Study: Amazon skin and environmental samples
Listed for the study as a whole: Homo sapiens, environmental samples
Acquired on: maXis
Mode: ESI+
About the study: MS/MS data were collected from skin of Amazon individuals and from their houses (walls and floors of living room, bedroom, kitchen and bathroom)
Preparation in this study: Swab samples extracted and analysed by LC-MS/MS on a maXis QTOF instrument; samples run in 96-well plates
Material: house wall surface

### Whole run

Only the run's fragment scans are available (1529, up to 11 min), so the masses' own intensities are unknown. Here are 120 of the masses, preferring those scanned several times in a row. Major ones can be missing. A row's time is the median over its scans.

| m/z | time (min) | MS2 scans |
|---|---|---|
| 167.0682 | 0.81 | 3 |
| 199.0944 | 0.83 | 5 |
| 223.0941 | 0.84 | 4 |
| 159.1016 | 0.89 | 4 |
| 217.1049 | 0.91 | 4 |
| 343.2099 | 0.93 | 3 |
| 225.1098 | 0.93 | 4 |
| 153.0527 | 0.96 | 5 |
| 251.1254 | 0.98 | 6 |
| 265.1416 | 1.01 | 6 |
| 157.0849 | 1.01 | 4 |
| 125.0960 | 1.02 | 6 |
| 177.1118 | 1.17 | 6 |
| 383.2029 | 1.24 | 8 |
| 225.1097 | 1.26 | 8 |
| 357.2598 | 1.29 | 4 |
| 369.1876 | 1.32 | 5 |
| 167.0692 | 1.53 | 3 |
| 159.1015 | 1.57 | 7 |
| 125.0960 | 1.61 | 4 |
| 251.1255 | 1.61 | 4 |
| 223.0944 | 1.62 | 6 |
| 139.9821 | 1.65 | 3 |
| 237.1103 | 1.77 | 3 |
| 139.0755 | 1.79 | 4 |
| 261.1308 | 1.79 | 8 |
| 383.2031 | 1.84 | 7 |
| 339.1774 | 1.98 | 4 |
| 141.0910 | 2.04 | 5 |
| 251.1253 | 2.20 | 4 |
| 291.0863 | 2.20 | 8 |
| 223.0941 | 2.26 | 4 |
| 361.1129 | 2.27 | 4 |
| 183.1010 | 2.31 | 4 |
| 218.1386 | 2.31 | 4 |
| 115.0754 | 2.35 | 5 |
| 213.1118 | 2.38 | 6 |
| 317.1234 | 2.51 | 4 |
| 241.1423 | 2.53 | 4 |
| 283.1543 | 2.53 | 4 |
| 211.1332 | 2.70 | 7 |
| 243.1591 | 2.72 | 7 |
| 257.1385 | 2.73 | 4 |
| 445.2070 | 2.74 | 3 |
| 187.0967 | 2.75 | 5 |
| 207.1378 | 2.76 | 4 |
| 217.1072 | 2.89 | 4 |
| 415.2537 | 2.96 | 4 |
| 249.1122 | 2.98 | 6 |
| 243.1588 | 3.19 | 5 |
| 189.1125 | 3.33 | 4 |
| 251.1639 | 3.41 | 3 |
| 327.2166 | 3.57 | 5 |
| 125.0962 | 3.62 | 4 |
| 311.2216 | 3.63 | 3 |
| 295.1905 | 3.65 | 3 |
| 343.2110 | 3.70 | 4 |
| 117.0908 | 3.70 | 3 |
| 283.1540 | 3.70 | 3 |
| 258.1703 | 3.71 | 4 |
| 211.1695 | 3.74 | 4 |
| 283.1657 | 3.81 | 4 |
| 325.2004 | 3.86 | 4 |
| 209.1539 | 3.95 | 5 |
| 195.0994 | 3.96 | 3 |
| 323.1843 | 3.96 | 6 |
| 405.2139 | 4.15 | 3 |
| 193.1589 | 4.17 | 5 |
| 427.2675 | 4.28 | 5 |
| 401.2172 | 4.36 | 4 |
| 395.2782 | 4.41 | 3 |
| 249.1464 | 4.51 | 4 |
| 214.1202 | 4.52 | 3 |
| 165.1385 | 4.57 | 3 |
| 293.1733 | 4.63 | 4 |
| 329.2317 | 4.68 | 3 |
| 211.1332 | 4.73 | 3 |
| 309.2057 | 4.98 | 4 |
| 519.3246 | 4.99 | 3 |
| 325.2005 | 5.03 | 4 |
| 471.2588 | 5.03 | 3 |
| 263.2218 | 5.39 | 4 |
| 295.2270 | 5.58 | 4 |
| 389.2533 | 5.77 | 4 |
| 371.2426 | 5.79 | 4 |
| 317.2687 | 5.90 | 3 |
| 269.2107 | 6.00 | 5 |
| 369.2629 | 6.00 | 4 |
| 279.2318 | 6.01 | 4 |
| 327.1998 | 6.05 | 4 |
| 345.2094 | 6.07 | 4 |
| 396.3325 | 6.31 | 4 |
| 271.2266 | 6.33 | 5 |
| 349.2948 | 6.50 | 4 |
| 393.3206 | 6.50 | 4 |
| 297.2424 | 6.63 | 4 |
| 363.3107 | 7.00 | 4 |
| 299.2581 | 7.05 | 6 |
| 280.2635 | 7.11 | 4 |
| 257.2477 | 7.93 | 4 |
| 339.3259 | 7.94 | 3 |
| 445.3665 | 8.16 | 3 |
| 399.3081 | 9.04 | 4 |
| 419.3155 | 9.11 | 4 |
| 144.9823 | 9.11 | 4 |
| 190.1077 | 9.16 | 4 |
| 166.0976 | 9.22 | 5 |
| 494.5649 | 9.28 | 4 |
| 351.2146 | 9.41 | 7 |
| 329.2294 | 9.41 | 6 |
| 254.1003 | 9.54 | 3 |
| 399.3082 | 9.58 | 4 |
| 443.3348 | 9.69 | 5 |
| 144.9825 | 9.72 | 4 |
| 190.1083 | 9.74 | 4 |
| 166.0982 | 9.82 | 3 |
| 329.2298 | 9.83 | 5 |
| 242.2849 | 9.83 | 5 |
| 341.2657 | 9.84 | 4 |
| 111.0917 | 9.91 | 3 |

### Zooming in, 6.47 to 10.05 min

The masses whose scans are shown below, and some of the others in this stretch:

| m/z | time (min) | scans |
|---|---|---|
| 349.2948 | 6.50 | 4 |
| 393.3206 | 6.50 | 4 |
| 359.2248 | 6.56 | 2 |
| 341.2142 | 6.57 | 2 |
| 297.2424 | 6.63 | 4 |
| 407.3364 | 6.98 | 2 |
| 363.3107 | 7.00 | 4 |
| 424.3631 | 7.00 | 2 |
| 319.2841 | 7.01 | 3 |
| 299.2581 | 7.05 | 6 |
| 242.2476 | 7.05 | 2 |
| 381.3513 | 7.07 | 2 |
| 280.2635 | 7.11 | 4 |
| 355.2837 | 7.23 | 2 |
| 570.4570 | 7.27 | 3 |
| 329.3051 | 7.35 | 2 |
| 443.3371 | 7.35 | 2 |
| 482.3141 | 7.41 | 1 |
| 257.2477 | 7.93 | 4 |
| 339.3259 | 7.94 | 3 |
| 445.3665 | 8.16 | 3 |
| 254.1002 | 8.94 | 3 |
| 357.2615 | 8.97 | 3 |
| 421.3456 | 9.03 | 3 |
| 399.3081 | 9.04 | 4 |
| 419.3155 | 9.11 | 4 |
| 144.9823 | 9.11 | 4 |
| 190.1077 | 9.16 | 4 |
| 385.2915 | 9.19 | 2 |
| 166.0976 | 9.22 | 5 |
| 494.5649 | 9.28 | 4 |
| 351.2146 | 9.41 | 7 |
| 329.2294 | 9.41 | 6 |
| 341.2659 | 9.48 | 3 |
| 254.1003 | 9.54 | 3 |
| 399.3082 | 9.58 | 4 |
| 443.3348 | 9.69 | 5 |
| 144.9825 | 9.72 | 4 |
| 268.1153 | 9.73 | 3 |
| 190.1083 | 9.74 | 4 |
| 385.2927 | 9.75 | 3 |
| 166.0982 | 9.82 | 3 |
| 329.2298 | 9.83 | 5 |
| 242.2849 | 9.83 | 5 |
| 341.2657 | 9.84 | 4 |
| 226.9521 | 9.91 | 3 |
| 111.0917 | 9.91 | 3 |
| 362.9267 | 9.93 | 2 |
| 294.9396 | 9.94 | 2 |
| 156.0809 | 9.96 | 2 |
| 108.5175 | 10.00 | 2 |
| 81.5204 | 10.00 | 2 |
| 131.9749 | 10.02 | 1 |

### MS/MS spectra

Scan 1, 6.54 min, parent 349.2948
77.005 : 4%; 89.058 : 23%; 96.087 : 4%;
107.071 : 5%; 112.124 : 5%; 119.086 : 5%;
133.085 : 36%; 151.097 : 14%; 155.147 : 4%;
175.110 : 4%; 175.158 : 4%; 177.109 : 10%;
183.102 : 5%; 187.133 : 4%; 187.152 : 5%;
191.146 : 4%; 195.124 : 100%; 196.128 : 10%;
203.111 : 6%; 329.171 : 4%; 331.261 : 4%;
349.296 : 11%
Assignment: Ion C19H41O5+, likely [M+H]+ of C19H40O5; structure open. This scan alone may not settle the call. Estimated probability 0.75.
Peak formulas, by exact mass: 107.071 C4H11O3+; 119.086 C9H11+; 151.097 C6H15O4+; 187.133 C10H19O3+; 195.124 C8H19O5+; 349.296 C19H41O5+ precursor
Structure candidates for C19H40O5 [M+H]+, most likely first: 30% 2-[2-[2-(2-undecoxyethoxy)ethoxy]ethoxy]ethanol, CCCCCCCCCCCOCCOCCOCCOCCO; 6% 2-[2-[2-[2-(3-methyldecoxy)ethoxy]ethoxy]ethoxy]ethanol, CCCCCCCC(C)CCOCCOCCOCCOCCO; 4% 2-[2-[2-[2-(2-methyldecoxy)ethoxy]ethoxy]ethoxy]ethanol, CCCCCCCCC(C)COCCOCCOCCOCCO; 3% 2-[2-[2-(2-undecan-5-yloxyethoxy)ethoxy]ethoxy]ethanol, CCCCCCC(CCCC)OCCOCCOCCOCCO; 3% 2-[2-[2-[2-(4-methyldecoxy)ethoxy]ethoxy]ethoxy]ethanol, CCCCCCC(C)CCCOCCOCCOCCOCCO; 54% none of these

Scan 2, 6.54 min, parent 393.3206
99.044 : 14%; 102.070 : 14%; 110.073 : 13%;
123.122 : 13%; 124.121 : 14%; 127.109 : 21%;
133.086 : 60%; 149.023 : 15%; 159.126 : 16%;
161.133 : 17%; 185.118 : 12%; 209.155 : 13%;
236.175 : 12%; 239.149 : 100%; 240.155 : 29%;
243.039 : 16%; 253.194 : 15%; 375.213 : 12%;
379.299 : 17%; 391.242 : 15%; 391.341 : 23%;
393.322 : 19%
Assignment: Composition C21H45O6+; not identified further. This scan alone may not settle the call.

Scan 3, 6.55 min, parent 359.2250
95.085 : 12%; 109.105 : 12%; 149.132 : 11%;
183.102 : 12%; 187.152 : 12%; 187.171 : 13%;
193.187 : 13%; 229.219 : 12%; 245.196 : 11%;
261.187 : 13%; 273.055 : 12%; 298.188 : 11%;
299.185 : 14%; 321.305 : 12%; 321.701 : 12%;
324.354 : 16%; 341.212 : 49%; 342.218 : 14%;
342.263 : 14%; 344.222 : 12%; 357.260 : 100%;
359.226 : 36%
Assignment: Fragments with one fitting formula: 95.085 C7H11+. No confident formula. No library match.

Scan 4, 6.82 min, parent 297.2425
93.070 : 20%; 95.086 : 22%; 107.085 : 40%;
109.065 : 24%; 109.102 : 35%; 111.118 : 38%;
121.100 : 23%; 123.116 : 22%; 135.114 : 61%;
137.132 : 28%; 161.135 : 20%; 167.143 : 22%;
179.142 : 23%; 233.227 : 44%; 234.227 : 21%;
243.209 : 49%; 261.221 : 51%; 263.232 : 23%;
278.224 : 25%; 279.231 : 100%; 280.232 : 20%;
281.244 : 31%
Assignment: Composition C18H33O3+; not identified further.

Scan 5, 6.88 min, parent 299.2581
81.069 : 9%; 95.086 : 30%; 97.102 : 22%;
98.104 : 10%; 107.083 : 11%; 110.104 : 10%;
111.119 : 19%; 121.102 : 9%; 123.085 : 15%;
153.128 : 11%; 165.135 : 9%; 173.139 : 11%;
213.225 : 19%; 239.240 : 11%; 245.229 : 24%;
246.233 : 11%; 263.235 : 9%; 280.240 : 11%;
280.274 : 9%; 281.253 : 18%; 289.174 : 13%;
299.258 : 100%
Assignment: Composition C18H35O3+; not identified further.

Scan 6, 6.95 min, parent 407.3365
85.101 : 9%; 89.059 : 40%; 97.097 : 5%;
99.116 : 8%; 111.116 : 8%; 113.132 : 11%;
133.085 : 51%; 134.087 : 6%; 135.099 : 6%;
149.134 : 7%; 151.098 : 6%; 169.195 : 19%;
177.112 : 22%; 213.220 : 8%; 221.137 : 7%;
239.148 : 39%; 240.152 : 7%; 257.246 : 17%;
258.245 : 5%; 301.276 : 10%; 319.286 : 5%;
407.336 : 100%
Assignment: Tentatively Laureth-5, CCCCCCCCCCCCOCCOCCOCCOCCOCCO or a related isomer (C22H46O6, [M+H]+). Estimated probability 0.64.
Peak formulas, by exact mass: 85.101 C6H13+; 99.116 C7H15+; 111.116 C8H15+; 113.132 C8H17+; 169.195 C12H25+; 239.148 C10H23O6+; 257.246 C16H33O2+; 301.276 C18H37O3+; 319.286 C18H39O4+ (C4H8O2 lost); 407.336 C22H47O6+ precursor

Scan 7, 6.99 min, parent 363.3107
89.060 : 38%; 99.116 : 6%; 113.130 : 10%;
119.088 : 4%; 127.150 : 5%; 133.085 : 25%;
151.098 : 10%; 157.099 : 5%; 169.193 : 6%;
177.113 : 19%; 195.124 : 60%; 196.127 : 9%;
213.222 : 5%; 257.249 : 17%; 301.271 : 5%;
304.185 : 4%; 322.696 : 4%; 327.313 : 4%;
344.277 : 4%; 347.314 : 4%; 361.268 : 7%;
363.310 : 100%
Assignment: Tentatively 3,6,9,12-Tetraoxatetracosan-1-ol, CCCCCCCCCCCCOCCOCCOCCOCCO or a related isomer (C20H42O5, [M+H]+). This scan alone may not settle the call. Estimated probability 0.53.
Peak formulas, by exact mass: 99.116 C7H15+; 195.124 C8H19O5+; 213.222 C14H29O+; 257.249 C16H33O2+; 363.310 C20H43O5+ precursor
Structure candidates for C20H42O5 [M+H]+, most likely first: 35% 3,6,9,12-Tetraoxatetracosan-1-ol, CCCCCCCCCCCCOCCOCCOCCOCCO; 3% 2-[2-[2-[2-(4-methylundecoxy)ethoxy]ethoxy]ethoxy]ethanol, CCCCCCCC(C)CCCOCCOCCOCCOCCO; 3% 2-[2-[2-[2-(8-methylundecoxy)ethoxy]ethoxy]ethoxy]ethanol, CCCC(C)CCCCCCCOCCOCCOCCOCCO; 59% none of these

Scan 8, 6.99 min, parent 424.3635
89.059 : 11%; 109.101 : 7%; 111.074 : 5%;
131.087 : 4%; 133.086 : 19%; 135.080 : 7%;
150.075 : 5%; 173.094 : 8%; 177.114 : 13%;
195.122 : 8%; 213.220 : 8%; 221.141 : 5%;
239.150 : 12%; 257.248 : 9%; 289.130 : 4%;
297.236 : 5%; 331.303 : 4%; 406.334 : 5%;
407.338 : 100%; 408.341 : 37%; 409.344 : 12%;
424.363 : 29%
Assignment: Elutes with scan 6, and together they fit one molecule, C22H46O6, as [M+H]+ there and [M+NH4]+ here. [M+NH4]+ of C22H46O6; probably Laureth-5, CCCCCCCCCCCCOCCOCCOCCOCCOCCO or a near isomer. Estimated probability 0.85.
Peak formulas, by exact mass: 109.101 C8H13+; 135.080 C9H11O+; 150.075 C5H12NO4+; 195.122 C8H19O5+; 239.150 C10H23O6+; 407.338 C22H47O6+ (NH3 lost); 424.363 C22H50NO6+ precursor

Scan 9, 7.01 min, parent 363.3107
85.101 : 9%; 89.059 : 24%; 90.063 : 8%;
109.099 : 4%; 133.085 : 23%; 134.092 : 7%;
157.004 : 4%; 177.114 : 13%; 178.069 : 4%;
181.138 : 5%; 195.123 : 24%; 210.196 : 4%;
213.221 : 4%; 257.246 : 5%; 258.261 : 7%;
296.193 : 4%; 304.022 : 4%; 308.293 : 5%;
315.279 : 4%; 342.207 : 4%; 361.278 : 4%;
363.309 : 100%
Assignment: Tentatively 3,6,9,12-Tetraoxatetracosan-1-ol, CCCCCCCCCCCCOCCOCCOCCOCCO or a related isomer (C20H42O5, [M+H]+).

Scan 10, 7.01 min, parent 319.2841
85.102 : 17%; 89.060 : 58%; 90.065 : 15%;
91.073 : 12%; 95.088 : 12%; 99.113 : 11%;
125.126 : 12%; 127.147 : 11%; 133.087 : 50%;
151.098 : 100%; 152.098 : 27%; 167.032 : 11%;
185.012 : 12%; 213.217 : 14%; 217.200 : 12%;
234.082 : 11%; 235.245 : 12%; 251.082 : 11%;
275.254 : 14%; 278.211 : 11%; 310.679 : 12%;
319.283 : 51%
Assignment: Composition C18H39O4+; not identified further.

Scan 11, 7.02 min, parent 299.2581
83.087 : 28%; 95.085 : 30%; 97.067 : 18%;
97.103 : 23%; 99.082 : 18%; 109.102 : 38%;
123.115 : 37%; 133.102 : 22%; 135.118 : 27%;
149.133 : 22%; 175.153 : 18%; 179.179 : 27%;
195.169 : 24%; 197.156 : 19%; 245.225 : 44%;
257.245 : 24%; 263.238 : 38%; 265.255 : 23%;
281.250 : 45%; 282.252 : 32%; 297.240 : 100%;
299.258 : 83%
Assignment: Composition C18H35O3+; not identified further. This scan alone may not settle the call.

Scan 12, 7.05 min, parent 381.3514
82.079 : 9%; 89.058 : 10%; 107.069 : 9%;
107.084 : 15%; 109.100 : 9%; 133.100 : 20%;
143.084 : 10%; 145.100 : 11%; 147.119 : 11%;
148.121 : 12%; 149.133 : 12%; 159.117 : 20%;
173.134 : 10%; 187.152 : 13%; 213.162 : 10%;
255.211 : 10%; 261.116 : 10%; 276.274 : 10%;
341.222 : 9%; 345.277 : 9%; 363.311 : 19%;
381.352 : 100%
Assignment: Tentative composition C28H45+. This scan alone may not settle the call.

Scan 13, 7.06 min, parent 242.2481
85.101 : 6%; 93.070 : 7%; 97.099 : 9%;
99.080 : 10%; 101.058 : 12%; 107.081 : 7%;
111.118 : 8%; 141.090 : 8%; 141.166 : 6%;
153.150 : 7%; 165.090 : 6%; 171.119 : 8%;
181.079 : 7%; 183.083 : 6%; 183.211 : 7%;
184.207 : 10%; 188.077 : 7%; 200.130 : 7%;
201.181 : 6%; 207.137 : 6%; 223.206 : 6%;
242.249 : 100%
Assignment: Tentative composition C15H32NO+.

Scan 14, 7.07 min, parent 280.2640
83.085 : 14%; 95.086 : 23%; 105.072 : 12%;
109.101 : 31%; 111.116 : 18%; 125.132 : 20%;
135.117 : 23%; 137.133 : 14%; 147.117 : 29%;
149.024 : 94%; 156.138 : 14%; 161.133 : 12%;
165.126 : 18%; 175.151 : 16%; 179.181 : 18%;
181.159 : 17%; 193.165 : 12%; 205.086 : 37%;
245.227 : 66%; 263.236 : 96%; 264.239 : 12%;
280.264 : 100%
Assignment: Probably FA 18:2 amide, C18H33NO, as [M+H]+. Estimated probability 0.72.
Peak formulas, by exact mass: 83.085 C6H11+; 95.086 C7H11+; 109.101 C8H13+; 111.116 C8H15+; 125.132 C9H17+; 135.117 C10H15+; 137.133 C10H17+; 147.117 C11H15+; 156.138 C9H18NO+; 179.181 C13H23+; 181.159 C12H21O+ (C6H13N lost); 245.227 C18H29+ (H2O + NH3 lost); 263.236 C18H31O+ (NH3 lost); 280.264 C18H34NO+ precursor

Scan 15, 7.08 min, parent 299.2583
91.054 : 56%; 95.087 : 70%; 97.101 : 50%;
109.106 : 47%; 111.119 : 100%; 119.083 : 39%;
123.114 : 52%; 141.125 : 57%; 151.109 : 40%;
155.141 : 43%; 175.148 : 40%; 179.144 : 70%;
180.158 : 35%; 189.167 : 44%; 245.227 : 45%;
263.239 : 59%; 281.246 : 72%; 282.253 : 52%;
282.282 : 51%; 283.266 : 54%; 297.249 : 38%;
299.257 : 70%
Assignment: Composition C18H35O3+; not identified further. Much of the strong signal is not assigned to this ion.

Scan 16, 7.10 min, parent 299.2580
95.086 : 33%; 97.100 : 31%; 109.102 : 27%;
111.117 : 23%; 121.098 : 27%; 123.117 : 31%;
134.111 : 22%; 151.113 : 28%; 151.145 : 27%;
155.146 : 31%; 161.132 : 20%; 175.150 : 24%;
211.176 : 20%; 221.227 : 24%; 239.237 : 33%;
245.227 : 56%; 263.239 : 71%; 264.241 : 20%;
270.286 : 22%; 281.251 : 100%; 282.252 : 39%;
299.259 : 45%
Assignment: Composition C18H35O3+; not identified further. This scan alone may not settle the call.

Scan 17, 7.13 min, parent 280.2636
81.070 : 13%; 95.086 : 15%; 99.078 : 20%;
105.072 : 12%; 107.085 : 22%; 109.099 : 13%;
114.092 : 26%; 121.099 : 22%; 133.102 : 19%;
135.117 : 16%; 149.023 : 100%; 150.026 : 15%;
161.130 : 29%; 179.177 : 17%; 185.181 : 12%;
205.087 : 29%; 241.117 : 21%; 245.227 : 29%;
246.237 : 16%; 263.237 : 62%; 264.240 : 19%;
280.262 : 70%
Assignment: Tentative composition C18H34NO+. Much of the strong signal is not assigned to this ion.

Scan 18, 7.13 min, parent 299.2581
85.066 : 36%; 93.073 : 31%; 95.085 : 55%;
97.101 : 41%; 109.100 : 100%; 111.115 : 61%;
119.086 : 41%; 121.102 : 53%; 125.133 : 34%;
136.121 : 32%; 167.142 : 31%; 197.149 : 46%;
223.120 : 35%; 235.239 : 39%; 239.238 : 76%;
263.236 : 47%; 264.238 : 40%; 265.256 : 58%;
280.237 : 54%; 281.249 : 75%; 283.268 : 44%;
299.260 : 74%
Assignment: Composition C18H35O3+; not identified further.

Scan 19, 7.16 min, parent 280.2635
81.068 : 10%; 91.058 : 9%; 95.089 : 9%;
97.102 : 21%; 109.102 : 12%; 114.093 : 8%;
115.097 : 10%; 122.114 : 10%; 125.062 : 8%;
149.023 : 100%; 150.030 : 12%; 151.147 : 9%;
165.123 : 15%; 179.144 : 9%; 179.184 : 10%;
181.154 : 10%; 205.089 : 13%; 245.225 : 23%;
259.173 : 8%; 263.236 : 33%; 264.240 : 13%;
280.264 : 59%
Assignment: Tentative composition C18H34NO+. Much of the strong signal is not assigned to this ion.

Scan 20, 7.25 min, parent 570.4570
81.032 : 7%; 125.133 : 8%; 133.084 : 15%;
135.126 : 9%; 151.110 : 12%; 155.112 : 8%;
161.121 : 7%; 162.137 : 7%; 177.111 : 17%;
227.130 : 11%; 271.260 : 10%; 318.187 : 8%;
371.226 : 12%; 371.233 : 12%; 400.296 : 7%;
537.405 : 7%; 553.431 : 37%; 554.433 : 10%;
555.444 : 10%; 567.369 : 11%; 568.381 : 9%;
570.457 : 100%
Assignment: Mass differences fit NH3 to 553.431. Fragments with one fitting formula: 125.133 C9H17+. No confident formula. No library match.

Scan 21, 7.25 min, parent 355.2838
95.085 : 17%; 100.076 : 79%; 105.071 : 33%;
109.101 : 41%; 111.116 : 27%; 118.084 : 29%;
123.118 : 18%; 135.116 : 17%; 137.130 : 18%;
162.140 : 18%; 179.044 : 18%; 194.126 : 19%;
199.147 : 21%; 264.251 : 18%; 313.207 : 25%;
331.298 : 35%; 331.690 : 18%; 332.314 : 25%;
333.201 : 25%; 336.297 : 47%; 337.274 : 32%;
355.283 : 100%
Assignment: Tentative composition C21H39O4+. Much of the strong signal is not assigned to this ion.

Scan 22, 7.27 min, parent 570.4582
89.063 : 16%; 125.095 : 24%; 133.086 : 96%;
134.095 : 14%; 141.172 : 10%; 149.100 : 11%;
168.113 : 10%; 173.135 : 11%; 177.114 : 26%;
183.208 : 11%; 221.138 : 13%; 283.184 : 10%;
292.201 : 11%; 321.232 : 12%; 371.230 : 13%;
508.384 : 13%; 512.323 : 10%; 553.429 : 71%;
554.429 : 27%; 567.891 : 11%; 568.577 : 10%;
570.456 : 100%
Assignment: Tentative composition C29H64NO9+. Estimated probability 0.68.
Peak formulas, by exact mass: 133.086 C6H13O3+; 177.114 C11H15NO+•; 221.138 C10H21O5+; 508.384 C26H54NO8+; 553.429 C29H61O9+ (NH3 lost); 554.429 C28H60NO9+ (CH4 lost); 570.456 C29H64NO9+ precursor

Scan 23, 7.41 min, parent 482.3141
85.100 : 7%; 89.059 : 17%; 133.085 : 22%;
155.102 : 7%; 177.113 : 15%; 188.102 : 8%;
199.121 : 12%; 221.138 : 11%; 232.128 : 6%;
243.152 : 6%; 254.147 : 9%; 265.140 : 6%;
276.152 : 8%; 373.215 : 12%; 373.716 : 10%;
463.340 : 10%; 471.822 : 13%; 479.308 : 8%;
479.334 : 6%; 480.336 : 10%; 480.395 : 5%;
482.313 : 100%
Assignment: Fragments with one fitting formula: 89.059 C4H9O2+, 85.100 C6H13+. Often a marker: 89.059 (polyethylene glycol unit); isomers are possible. No confident formula. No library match.

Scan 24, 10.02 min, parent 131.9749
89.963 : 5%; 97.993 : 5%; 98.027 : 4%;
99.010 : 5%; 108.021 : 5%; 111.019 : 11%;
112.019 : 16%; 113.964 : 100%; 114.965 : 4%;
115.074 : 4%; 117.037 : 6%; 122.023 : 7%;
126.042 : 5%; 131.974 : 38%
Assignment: Likely inorganic or metal-containing ion. This scan alone may not settle the call. Estimated probability 0.70.

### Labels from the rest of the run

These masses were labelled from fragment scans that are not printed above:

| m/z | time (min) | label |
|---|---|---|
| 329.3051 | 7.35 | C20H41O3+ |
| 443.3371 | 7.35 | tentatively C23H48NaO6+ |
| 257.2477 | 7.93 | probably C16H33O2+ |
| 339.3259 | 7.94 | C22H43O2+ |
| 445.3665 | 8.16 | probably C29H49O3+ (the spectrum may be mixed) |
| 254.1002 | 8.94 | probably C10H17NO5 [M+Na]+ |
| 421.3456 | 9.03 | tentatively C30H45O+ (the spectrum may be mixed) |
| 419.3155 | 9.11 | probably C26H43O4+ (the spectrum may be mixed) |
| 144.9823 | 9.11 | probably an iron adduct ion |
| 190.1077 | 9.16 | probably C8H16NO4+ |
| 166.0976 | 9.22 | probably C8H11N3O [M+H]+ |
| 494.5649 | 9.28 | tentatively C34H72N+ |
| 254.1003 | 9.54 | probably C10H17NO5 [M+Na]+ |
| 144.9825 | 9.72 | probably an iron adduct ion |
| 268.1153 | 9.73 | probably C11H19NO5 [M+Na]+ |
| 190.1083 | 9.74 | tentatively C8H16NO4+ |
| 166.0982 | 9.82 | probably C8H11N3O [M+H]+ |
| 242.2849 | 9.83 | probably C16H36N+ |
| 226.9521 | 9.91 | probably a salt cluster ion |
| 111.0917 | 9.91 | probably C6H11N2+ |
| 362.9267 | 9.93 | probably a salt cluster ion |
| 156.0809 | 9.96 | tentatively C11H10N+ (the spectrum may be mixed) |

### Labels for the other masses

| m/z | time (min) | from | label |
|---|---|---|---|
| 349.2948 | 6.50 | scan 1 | probably C19H40O5 [M+H]+ |
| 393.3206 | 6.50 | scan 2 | probably C21H45O6+ |
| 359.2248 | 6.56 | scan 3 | unassigned |
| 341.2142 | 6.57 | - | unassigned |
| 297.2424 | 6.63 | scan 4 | probably C18H33O3+ |
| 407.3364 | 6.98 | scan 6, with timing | probably [M+H]+ of the molecule that gives 424.3631 (likely Laureth-5 or an isomer), usually a lab contaminant |
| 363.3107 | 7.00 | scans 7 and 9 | tentatively 3,6,9,12-Tetraoxatetracosan-1-ol or an isomer, C20H42O5 [M+H]+, usually a lab contaminant |
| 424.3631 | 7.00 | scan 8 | likely Laureth-5 or an isomer, C22H46O6 [M+NH4]+, usually a lab contaminant |
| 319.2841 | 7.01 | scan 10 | probably C18H39O4+ |
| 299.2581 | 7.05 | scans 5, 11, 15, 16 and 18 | probably C18H35O3+ |
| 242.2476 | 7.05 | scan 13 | tentatively C15H32NO+ |
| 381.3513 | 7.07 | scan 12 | tentatively C28H45+ |
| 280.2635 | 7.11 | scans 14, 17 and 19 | likely FA 18:2 amide, C18H33NO [M+H]+ |
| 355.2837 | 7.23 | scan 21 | tentatively C21H39O4+ (the spectrum may be mixed) |
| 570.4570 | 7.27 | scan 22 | tentatively C29H64NO9+ |
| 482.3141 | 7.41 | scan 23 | unassigned |
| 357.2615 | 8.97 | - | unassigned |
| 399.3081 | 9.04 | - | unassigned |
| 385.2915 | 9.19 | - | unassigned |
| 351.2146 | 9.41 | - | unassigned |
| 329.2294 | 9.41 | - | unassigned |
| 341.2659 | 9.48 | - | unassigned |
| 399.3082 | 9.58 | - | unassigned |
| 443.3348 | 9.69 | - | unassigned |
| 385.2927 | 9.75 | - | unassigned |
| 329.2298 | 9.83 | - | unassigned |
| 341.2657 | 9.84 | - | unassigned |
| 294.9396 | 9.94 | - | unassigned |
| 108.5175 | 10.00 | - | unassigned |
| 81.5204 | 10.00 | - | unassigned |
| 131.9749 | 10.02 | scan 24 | probably an inorganic or metal-containing ion |

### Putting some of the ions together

- At 7.00 min, 2 masses probably come from one molecule, likely Laureth-5 or an isomer (C22H46O6), usually a lab contaminant: 424.3631 [M+NH4]+ and 407.3364 [M+H]+.